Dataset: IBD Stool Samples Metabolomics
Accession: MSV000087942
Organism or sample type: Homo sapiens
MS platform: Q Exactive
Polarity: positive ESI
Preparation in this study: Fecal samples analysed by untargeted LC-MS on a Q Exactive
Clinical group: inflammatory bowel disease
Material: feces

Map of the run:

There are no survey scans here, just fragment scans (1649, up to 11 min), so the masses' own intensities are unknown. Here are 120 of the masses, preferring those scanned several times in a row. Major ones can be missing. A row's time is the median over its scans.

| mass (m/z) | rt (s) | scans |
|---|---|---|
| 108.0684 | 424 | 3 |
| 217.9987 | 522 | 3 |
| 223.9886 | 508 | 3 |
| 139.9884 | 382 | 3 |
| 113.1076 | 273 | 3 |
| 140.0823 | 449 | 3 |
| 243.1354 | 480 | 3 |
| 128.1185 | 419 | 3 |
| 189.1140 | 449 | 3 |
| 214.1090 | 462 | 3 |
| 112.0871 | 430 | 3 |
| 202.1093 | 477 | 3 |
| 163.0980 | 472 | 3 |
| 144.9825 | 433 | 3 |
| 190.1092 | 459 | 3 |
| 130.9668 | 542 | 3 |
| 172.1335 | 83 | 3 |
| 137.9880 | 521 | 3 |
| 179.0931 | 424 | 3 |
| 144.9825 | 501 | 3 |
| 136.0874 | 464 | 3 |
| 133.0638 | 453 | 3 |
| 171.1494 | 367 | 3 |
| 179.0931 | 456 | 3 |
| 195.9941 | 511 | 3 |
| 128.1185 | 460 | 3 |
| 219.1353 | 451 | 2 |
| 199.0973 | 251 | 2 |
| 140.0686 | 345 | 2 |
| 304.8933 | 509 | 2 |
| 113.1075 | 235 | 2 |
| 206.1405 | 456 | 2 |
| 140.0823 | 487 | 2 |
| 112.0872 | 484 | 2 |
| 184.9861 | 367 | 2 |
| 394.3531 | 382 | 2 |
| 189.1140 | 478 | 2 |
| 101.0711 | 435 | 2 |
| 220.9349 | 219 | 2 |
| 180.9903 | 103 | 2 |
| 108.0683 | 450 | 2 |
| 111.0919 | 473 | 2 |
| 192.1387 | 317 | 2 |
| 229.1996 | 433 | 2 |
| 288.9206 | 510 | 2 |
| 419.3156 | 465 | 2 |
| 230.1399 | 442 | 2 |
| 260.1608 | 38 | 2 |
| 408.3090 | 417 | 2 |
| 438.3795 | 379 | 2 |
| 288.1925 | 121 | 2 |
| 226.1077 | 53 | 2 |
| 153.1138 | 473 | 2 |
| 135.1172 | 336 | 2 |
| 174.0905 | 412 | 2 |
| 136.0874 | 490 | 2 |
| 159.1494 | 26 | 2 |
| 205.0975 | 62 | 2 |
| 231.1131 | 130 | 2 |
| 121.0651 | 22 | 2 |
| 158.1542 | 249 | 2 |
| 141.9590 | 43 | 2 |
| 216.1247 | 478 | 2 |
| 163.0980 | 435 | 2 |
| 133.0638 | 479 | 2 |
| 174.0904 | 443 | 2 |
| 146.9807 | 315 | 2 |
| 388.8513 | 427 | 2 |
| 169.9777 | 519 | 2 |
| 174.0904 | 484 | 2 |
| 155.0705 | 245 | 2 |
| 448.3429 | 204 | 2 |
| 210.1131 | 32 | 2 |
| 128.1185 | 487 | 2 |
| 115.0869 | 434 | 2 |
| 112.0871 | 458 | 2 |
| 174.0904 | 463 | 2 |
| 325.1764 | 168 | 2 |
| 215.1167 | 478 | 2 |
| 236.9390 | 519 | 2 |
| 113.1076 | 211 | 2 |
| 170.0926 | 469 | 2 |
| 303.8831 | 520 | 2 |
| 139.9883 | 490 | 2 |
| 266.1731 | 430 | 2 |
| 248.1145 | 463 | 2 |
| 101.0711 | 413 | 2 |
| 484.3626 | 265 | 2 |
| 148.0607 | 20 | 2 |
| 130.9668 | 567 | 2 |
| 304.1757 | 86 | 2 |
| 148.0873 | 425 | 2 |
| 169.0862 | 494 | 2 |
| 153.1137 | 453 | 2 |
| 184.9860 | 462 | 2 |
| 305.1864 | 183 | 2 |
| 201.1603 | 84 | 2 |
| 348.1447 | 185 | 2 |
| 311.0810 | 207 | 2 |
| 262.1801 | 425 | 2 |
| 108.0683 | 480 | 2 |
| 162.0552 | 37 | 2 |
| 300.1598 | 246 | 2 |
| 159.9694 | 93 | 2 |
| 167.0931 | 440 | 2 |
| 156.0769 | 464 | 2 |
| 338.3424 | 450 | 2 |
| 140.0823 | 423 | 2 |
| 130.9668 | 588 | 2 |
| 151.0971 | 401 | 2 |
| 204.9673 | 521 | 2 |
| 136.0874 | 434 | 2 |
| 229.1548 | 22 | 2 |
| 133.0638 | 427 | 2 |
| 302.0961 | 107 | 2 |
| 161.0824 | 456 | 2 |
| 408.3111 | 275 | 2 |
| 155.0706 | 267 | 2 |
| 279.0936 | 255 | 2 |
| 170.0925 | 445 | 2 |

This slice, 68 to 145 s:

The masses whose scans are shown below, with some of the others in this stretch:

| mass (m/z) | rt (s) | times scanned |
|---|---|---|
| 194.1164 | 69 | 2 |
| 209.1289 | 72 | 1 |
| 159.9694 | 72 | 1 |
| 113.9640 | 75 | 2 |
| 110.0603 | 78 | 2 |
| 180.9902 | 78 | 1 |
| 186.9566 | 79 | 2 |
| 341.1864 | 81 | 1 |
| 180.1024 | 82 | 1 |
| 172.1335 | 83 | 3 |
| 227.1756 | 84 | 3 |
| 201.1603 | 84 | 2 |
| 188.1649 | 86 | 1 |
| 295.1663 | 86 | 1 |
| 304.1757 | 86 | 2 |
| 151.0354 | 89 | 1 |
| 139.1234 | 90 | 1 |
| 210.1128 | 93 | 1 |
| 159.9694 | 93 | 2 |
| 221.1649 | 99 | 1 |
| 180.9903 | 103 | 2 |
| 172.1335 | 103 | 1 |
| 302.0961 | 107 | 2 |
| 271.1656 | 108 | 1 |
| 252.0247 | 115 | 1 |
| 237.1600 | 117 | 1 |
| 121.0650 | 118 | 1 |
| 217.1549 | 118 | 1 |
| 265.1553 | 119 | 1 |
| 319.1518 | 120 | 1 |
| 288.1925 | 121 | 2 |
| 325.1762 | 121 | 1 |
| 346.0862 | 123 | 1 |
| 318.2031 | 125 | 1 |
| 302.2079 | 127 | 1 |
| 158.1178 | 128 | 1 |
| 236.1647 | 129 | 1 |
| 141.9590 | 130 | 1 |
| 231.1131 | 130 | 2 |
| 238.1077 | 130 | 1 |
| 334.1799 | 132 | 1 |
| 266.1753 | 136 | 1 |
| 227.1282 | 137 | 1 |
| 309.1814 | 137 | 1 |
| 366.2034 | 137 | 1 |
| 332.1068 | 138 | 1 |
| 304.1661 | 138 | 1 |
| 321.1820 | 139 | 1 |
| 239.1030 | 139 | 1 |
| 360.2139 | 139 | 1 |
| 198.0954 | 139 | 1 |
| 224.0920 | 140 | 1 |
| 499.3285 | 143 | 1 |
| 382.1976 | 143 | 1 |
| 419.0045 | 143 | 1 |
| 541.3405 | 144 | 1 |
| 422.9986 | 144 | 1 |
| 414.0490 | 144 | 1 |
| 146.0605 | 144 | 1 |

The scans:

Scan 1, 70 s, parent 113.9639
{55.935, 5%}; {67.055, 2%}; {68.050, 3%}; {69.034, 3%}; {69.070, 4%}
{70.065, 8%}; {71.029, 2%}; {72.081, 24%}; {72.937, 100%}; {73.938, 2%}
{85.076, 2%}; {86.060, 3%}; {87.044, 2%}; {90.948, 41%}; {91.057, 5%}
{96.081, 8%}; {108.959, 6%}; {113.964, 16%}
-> Reads as iron adduct ion (FeC2H4NO+). (p = 0.97)

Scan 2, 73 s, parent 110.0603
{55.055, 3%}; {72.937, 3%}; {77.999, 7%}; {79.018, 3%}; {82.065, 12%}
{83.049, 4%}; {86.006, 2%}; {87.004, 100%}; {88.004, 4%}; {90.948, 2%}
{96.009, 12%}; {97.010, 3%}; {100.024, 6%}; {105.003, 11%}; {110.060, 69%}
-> The ion is C6H8NO+. A better scan would help confirm this. Some main peaks are unassigned, so the spectrum may be mixed.

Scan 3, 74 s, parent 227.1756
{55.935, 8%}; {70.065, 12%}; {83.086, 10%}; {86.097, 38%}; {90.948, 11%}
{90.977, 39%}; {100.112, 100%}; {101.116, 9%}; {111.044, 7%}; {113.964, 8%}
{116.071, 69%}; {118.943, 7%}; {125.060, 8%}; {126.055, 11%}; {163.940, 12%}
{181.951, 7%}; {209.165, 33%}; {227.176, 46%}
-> Likely formula C12H22N2O2 ([M+H]+, ion C12H23N2O2+). (p = 0.83).
Candidates for C12H22N2O2 [M+H]+, with the chance of each:
1,8-diazacyclotetradecane-2,7-dione, O=C1CCCCC(=O)NCCCCCCN1, p=0.06
Cyclo(L-leucyl-leucyl), CC(C)CC1NC(=O)C(CC(C)C)NC1=O, p=0.05
none of these, p=0.89
Peak assignments:
227.176 = C12H23N2O2+ precursor
209.165 = C12H21N2O+ loss of H2O
126.055 = C6H8NO2+
125.060 = C7H9O2+
116.071 = C5H10NO2+
111.044 = C6H7O2+
100.112 = C6H14N+
86.097 = C5H12N+
83.086 = C6H11+
70.065 = C4H8N+

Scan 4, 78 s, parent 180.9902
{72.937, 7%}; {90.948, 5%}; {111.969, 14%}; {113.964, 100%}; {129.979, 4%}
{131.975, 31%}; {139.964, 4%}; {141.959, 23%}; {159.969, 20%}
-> Reads as inorganic or metal-containing ion. (p = 0.80)

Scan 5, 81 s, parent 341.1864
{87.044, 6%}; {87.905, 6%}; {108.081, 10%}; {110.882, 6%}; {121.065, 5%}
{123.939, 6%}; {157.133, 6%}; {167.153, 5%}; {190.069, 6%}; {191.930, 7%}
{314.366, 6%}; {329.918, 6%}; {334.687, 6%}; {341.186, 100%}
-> Ion formula probably C20H25N2O3+.

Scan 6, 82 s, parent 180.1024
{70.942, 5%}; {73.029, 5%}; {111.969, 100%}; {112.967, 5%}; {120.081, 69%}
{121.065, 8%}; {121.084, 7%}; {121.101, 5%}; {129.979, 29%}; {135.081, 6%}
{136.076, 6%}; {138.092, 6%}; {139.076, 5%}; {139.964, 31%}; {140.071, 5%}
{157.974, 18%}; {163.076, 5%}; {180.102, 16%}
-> Methyl l-phenylalaninate, COC(=O)C(N)Cc1ccccc1; C10H13NO2, [M+H]+. No standard was run. Some main peaks are unassigned, so the spectrum may be mixed.

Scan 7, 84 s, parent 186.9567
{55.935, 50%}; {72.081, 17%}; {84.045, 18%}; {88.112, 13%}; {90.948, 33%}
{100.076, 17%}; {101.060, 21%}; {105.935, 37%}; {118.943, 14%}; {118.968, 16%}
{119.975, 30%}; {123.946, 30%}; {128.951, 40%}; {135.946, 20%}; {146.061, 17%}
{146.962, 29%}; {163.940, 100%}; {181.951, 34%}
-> Reads as inorganic or metal-containing ion. (p = 0.80)

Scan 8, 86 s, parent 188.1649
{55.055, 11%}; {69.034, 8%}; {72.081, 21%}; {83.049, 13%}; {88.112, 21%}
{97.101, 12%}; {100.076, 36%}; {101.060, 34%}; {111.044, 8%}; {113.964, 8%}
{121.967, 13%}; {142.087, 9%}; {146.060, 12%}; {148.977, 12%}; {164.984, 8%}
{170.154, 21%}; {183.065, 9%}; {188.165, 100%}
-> Likely formula C10H21NO2 ([M+H]+, ion C10H22NO2+). (p = 0.75).
Candidates for C10H21NO2 [M+H]+, with the chance of each:
5-(pentylamino)pentanoic acid, CCCCCNCCCCC(=O)O, p=0.07
5-hydroxy-N-pentylpentanamide, CCCCCNC(=O)CCCCO, p=0.05
none of these, p=0.88
Peak assignments:
188.165 = C10H22NO2+ precursor
170.154 = C10H20NO+ loss of H2O
101.060 = C5H9O2+ loss of C5H13N
100.076 = C5H10NO+ loss of C5H12O
97.101 = C7H13+ loss of C3H9NO2
88.112 = C5H14N+
83.049 = C5H7O+
72.081 = C4H10N+
69.034 = C4H5O+
55.055 = C4H7+

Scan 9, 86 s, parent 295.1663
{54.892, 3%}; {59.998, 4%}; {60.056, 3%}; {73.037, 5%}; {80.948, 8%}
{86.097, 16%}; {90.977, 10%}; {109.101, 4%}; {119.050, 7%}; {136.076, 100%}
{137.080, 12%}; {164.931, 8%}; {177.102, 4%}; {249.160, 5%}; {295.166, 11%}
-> Likely H-Tyr-Ile-OH, CCC(C)C(NC(=O)C(N)Cc1ccc(O)cc1)C(=O)O or a close isomer (C15H22N2O4, [M+H]+). (p = 0.78).
Peak assignments:
295.166 = C15H23N2O4+ precursor
249.160 = C14H21N2O2+ loss of CH2O2
177.102 = C10H13N2O+
136.076 = C8H10NO+
119.050 = C8H7O+
109.101 = C8H13+
86.097 = C5H12N+

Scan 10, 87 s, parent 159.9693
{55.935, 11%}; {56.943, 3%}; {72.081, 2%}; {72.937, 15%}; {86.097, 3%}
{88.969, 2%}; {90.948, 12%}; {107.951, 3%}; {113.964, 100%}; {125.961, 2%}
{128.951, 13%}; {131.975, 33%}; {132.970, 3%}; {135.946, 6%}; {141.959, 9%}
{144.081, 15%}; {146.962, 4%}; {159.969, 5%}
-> Reads as inorganic or metal-containing ion. (p = 0.80)

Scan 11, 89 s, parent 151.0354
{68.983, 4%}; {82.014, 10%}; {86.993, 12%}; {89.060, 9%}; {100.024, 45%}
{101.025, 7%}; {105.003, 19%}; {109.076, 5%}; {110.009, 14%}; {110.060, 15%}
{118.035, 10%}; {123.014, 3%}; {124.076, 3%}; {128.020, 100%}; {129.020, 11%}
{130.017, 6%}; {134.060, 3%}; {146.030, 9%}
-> Reads as magnesium adduct ion (MgC5H7N2O2+). (p = 0.79)

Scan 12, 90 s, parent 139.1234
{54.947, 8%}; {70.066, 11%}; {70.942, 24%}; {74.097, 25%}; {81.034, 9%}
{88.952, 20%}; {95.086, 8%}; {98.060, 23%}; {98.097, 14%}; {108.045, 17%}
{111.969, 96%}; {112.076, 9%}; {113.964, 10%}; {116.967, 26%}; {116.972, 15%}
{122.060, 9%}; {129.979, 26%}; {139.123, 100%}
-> Ion formula probably C8H15N2+. Possibly formed in the source. Some main peaks are unassigned, so the spectrum may be mixed.

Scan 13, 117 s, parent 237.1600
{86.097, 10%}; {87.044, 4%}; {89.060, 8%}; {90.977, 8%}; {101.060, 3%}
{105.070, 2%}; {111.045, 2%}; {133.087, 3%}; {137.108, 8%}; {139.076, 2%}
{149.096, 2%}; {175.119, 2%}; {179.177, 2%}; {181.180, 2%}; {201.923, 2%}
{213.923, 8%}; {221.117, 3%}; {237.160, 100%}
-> Ion formula probably C13H21N2O2+. (p = 0.71).
Peak assignments:
237.160 = C13H21N2O2+ precursor
149.096 = C10H13O+ loss of C3H8N2O
139.076 = C8H11O2+ loss of C5H10N2
137.108 = C8H13N2+
111.045 = C6H7O2+
105.070 = C8H9+
101.060 = C5H9O2+
87.044 = C4H7O2+
86.097 = C5H12N+

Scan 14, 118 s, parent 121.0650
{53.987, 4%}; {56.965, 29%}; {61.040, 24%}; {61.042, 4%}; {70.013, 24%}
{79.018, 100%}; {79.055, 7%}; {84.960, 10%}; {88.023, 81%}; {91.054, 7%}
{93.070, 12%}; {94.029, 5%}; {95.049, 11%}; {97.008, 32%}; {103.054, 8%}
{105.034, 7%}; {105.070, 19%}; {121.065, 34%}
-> The ion is C8H9O+.

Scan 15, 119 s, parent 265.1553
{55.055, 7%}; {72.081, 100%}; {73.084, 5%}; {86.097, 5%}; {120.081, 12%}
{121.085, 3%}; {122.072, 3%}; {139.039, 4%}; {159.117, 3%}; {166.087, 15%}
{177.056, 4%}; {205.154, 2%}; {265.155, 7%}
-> Neutral formula C14H20N2O3 ([M+H]+); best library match Valylphenylalanine, SMILES CC(C)C(N)C(=O)NC(Cc1ccccc1)C(=O)O.
Peak assignments:
265.155 = C14H21N2O3+ precursor
166.087 = C9H12NO2+ (*NC(Cc1ccccc1)C(=O)O)
120.081 = C8H10N+ phenylalanine immonium
86.097 = C5H12N+
72.081 = C4H10N+ valine immonium
55.055 = C4H7+

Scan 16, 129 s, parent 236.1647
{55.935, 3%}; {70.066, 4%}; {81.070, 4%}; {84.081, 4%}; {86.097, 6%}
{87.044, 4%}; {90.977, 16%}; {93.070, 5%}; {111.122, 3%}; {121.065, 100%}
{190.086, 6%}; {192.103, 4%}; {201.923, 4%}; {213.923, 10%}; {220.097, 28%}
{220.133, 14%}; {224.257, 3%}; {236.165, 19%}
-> The ion is C14H22NO2+. (p = 0.96).
Candidates for C14H21NO2 [M+H]+, with the chance of each:
N-Bisdesmethyl Tramadol, COc1cccc(C2(O)CCCCC2CN)c1, p=0.10
N-hexanoyltyramine, CCCCCC(=O)NCCc1ccc(O)cc1, p=0.04
none of these, p=0.86
Peak assignments:
236.165 = C14H22NO2+ precursor
220.133 = C13H18NO2+ loss of CH4
121.065 = C8H9O+
93.070 = C7H9+
86.097 = C5H12N+

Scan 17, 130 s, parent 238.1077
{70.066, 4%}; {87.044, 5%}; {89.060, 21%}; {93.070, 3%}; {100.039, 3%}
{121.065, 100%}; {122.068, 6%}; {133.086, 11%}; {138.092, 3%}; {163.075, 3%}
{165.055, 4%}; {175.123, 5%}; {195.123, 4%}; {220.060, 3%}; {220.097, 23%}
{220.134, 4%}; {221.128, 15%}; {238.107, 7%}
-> The ion is C12H16NO4+. (p = 1.00).
Peak assignments:
238.107 = C12H16NO4+ precursor
220.097 = C12H14NO3+ loss of H2O
165.055 = C9H9O3+ loss of C3H7NO
133.086 = C6H13O3+
121.065 = C8H9O+
89.060 = C4H9O2+
87.044 = C4H7O2+
70.066 = C4H8N+

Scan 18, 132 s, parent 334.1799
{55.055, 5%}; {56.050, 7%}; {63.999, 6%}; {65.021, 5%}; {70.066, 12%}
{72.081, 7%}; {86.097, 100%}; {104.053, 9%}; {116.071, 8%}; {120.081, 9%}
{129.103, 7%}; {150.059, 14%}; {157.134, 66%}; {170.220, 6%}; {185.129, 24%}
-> Likely formula C14H27N3O4S ([M+H]+, ion C14H28N3O4S+). (p = 0.96).
Peak assignments:
185.129 = C9H17N2O2+
157.134 = C8H17N2O+
150.059 = C5H12NO2S+
129.103 = C6H13N2O+
120.081 = C8H10N+
116.071 = C5H10NO2+
104.053 = C4H10NS+
86.097 = C5H12N+
72.081 = C4H10N+
70.066 = C4H8N+
56.050 = C3H6N+
55.055 = C4H7+

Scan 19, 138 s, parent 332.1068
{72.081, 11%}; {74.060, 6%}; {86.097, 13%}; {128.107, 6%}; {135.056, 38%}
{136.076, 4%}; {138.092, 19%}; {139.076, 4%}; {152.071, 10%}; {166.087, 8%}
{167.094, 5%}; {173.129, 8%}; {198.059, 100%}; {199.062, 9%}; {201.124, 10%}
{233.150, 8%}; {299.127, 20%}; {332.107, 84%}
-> Likely formula C16H17N3O3S ([M+H]+, ion C16H18N3O3S+). (p = 0.96). Class: Benzimidazoles.
Candidates for C16H17N3O3S [M+H]+, with the chance of each:
COc1c(CO)cnc(CSc2nc3ccc(O)cc3[nH]2)c1C (in silico), p=0.15
COc1c(C)cnc(CSc2nc3ccc(O)cc3[nH]2)c1OC, p=0.08
none of these, p=0.77
Peak assignments:
332.107 = C16H18N3O3S+ precursor
299.127 = C16H17N3O3+•
198.059 = C9H12NO2S+
166.087 = C9H12NO2+
152.071 = C8H10NO2+
139.076 = C8H11O2+
138.092 = C8H12NO+
135.056 = C7H7N2O+
86.097 = C5H12N+
74.060 = C3H8NO+
72.081 = C4H10N+

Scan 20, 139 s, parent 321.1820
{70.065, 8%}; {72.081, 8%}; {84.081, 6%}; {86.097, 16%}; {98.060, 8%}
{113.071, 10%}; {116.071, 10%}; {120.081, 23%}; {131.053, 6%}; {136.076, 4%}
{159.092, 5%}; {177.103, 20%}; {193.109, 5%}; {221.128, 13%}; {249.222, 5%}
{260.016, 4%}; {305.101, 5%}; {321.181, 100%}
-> Small ions: 159.092 C10H11N2+, 136.076 C8H10NO+, 120.081 C8H10N+, 116.071 C5H10NO2+, 113.071 C5H9N2O+, 98.060 C5H8NO+, 86.097 C5H12N+, 84.081 C5H10N+, 72.081 C4H10N+, 70.065 C4H8N+. Commonly read as 159.092 (tryptophan immonium), 136.076 (tyrosine immonium), 120.081 (phenylalanine immonium), though other structures fit. Tentative formulas, best first: C17H25N2O4+ 0.08.

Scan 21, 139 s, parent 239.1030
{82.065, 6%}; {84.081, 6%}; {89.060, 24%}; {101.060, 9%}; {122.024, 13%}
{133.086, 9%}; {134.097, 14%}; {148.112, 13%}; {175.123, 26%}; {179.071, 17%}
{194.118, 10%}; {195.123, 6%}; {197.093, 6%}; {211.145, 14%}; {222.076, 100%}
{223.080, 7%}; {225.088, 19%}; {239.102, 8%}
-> The ion is C11H15N2O4+. (p = 0.97).
Peak assignments:
239.102 = C11H15N2O4+ precursor
225.088 = C10H13N2O4+ loss of CH2
222.076 = C11H12NO4+ loss of NH3
197.093 = C9H13N2O3+ loss of C2H2O
179.071 = C10H11O3+ loss of CH4N2O
148.112 = C10H14N+ loss of CHNO4
134.097 = C9H12N+
122.024 = C6H4NO2+
101.060 = C5H9O2+
89.060 = C4H9O2+
84.081 = C5H10N+
82.065 = C5H8N+

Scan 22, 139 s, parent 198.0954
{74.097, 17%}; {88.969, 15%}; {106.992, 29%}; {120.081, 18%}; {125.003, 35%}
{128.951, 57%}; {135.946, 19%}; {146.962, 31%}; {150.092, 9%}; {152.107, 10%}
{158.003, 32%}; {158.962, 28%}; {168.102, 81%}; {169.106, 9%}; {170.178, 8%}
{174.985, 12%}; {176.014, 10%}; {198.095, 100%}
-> Precursor loses CH4S to 150.092. Small ions: 152.107 C9H14NO+, 150.092 C9H12NO+, 120.081 C8H10N+, 74.097 C4H12N+. Commonly read as 120.081 (phenylalanine immonium), though other structures fit.

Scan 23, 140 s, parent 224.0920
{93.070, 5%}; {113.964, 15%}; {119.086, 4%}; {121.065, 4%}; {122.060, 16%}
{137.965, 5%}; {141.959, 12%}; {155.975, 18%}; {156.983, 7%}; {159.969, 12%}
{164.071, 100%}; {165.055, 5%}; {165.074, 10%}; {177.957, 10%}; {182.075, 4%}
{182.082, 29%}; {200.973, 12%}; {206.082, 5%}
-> Likely formula C11H13NO4 ([M+H]+, ion C11H14NO4+). (p = 0.91).
Peak assignments:
206.082 = C11H12NO3+ loss of H2O
182.082 = C9H12NO3+ loss of C2H2O
165.055 = C9H9O3+ loss of C2H5NO
164.071 = C9H10NO2+ loss of C2H4O2
122.060 = C7H8NO+
119.086 = C9H11+
93.070 = C7H9+

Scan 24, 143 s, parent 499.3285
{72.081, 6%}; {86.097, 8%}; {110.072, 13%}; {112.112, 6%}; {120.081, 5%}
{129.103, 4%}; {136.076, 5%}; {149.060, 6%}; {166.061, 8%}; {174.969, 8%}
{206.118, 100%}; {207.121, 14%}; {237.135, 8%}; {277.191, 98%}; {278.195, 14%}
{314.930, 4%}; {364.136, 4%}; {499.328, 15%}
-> [M+H]+ of C28H42N4O4; a weak lead is O=C(CCc1ccccc1O)NCCCNCCCCNCCCNC(=O)CCc1ccccc1O or something close to it. (p = 0.51).
Candidates for C28H42N4O4 [M+H]+, with the chance of each:
O=C(CCc1ccccc1O)NCCCNCCCCNCCCNC(=O)CCc1ccccc1O, p=0.41
O=C(CCc1ccc(O)cc1)NCCCNCCCCNCCCNC(=O)CCc1ccc(O)cc1, p=0.27
none of these, p=0.32
Peak assignments:
499.328 = C28H43N4O4+ precursor
277.191 = C16H25N2O2+
237.135 = C11H17N4O2+
206.118 = C12H16NO2+
166.061 = C7H8N3O2+
149.060 = C9H9O2+
136.076 = C8H10NO+
120.081 = C8H10N+
112.112 = C7H14N+
110.072 = C5H8N3+
86.097 = C5H12N+
72.081 = C4H10N+

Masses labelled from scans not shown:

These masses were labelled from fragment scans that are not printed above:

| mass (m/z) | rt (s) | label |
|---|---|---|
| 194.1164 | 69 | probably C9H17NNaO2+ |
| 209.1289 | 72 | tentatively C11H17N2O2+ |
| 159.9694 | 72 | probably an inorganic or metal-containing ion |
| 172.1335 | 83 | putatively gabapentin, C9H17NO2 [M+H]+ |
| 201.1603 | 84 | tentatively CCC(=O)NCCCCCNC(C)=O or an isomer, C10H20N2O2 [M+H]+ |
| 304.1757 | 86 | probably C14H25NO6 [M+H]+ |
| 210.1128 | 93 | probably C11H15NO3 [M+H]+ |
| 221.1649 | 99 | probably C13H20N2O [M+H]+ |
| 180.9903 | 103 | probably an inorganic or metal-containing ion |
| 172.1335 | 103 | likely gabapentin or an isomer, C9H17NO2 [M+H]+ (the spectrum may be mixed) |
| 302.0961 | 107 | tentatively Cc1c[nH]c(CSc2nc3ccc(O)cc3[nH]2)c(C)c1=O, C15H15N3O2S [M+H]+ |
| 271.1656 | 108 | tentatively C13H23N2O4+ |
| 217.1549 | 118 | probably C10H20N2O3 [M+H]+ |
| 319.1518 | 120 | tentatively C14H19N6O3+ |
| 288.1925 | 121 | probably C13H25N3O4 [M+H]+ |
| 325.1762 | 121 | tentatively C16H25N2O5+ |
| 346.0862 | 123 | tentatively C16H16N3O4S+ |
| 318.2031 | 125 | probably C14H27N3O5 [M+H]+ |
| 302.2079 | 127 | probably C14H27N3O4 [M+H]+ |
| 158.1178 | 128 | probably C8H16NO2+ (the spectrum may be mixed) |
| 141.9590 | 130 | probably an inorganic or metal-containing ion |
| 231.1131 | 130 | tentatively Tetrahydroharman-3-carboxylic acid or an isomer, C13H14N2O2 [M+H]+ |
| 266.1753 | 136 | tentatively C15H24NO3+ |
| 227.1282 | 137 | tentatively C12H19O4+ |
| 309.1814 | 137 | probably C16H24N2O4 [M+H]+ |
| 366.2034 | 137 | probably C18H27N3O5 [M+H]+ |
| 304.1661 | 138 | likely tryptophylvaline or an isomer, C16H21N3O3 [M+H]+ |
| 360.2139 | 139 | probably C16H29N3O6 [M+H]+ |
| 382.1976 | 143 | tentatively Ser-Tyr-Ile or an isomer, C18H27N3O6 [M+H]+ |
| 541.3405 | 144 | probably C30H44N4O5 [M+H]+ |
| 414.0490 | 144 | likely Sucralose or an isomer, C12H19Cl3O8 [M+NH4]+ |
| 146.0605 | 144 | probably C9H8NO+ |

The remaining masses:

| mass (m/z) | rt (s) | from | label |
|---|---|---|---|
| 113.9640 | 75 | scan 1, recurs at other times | probably an iron adduct ion (perhaps background, or a peak's tail) |
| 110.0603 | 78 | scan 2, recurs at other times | probably C6H8NO+ (the spectrum may be mixed) (perhaps background, or a peak's tail) |
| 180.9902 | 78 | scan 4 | probably an inorganic or metal-containing ion |
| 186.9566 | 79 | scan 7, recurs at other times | probably an inorganic or metal-containing ion (perhaps background, or a peak's tail) |
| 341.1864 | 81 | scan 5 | tentatively C20H25N2O3+ |
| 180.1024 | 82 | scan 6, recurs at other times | likely Methyl l-phenylalaninate, C10H13NO2 [M+H]+ (the spectrum may be mixed) (perhaps background, or a peak's tail) |
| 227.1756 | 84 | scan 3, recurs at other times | probably C12H22N2O2 [M+H]+ (perhaps background, or a peak's tail) |
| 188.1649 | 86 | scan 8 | probably C10H21NO2 [M+H]+ |
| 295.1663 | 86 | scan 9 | likely H-Tyr-Ile-OH or an isomer, C15H22N2O4 [M+H]+ |
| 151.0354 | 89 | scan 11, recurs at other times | probably a magnesium adduct ion (perhaps background, or a peak's tail) |
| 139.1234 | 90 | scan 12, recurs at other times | tentatively C8H15N2+ (the spectrum may be mixed) (perhaps background, or a peak's tail) |
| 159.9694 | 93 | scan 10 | probably an inorganic or metal-containing ion |
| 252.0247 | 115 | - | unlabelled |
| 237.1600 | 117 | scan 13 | tentatively C13H21N2O2+ |
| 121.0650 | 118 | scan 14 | probably C8H9O+ |
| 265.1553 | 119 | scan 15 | putatively Valylphenylalanine, C14H20N2O3 [M+H]+ |
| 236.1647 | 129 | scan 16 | C14H22NO2+ |
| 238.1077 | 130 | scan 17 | C12H16NO4+ |
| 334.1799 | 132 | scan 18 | probably C14H27N3O4S [M+H]+ |
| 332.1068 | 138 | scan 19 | probably C16H17N3O3S [M+H]+ |
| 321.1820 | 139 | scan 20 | unlabelled |
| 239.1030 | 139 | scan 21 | C11H15N2O4+ |
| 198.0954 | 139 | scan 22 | unlabelled |
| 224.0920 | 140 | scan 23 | probably C11H13NO4 [M+H]+ |
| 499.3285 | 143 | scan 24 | tentatively O=C(CCc1ccccc1O)NCCCNCCCCNCCCNC(=O)CCc1ccccc1O or an isomer, C28H42N4O4 [M+H]+ |
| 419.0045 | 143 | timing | probably [M+Na]+ of the molecule that gives 414.0490 (likely Sucralose or an isomer) |
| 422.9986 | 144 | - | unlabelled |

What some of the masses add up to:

- At 144 s, 2 masses probably come from one molecule, likely Sucralose or an isomer (C12H19Cl3O8): 414.0490 [M+NH4]+ and 419.0045 [M+Na]+.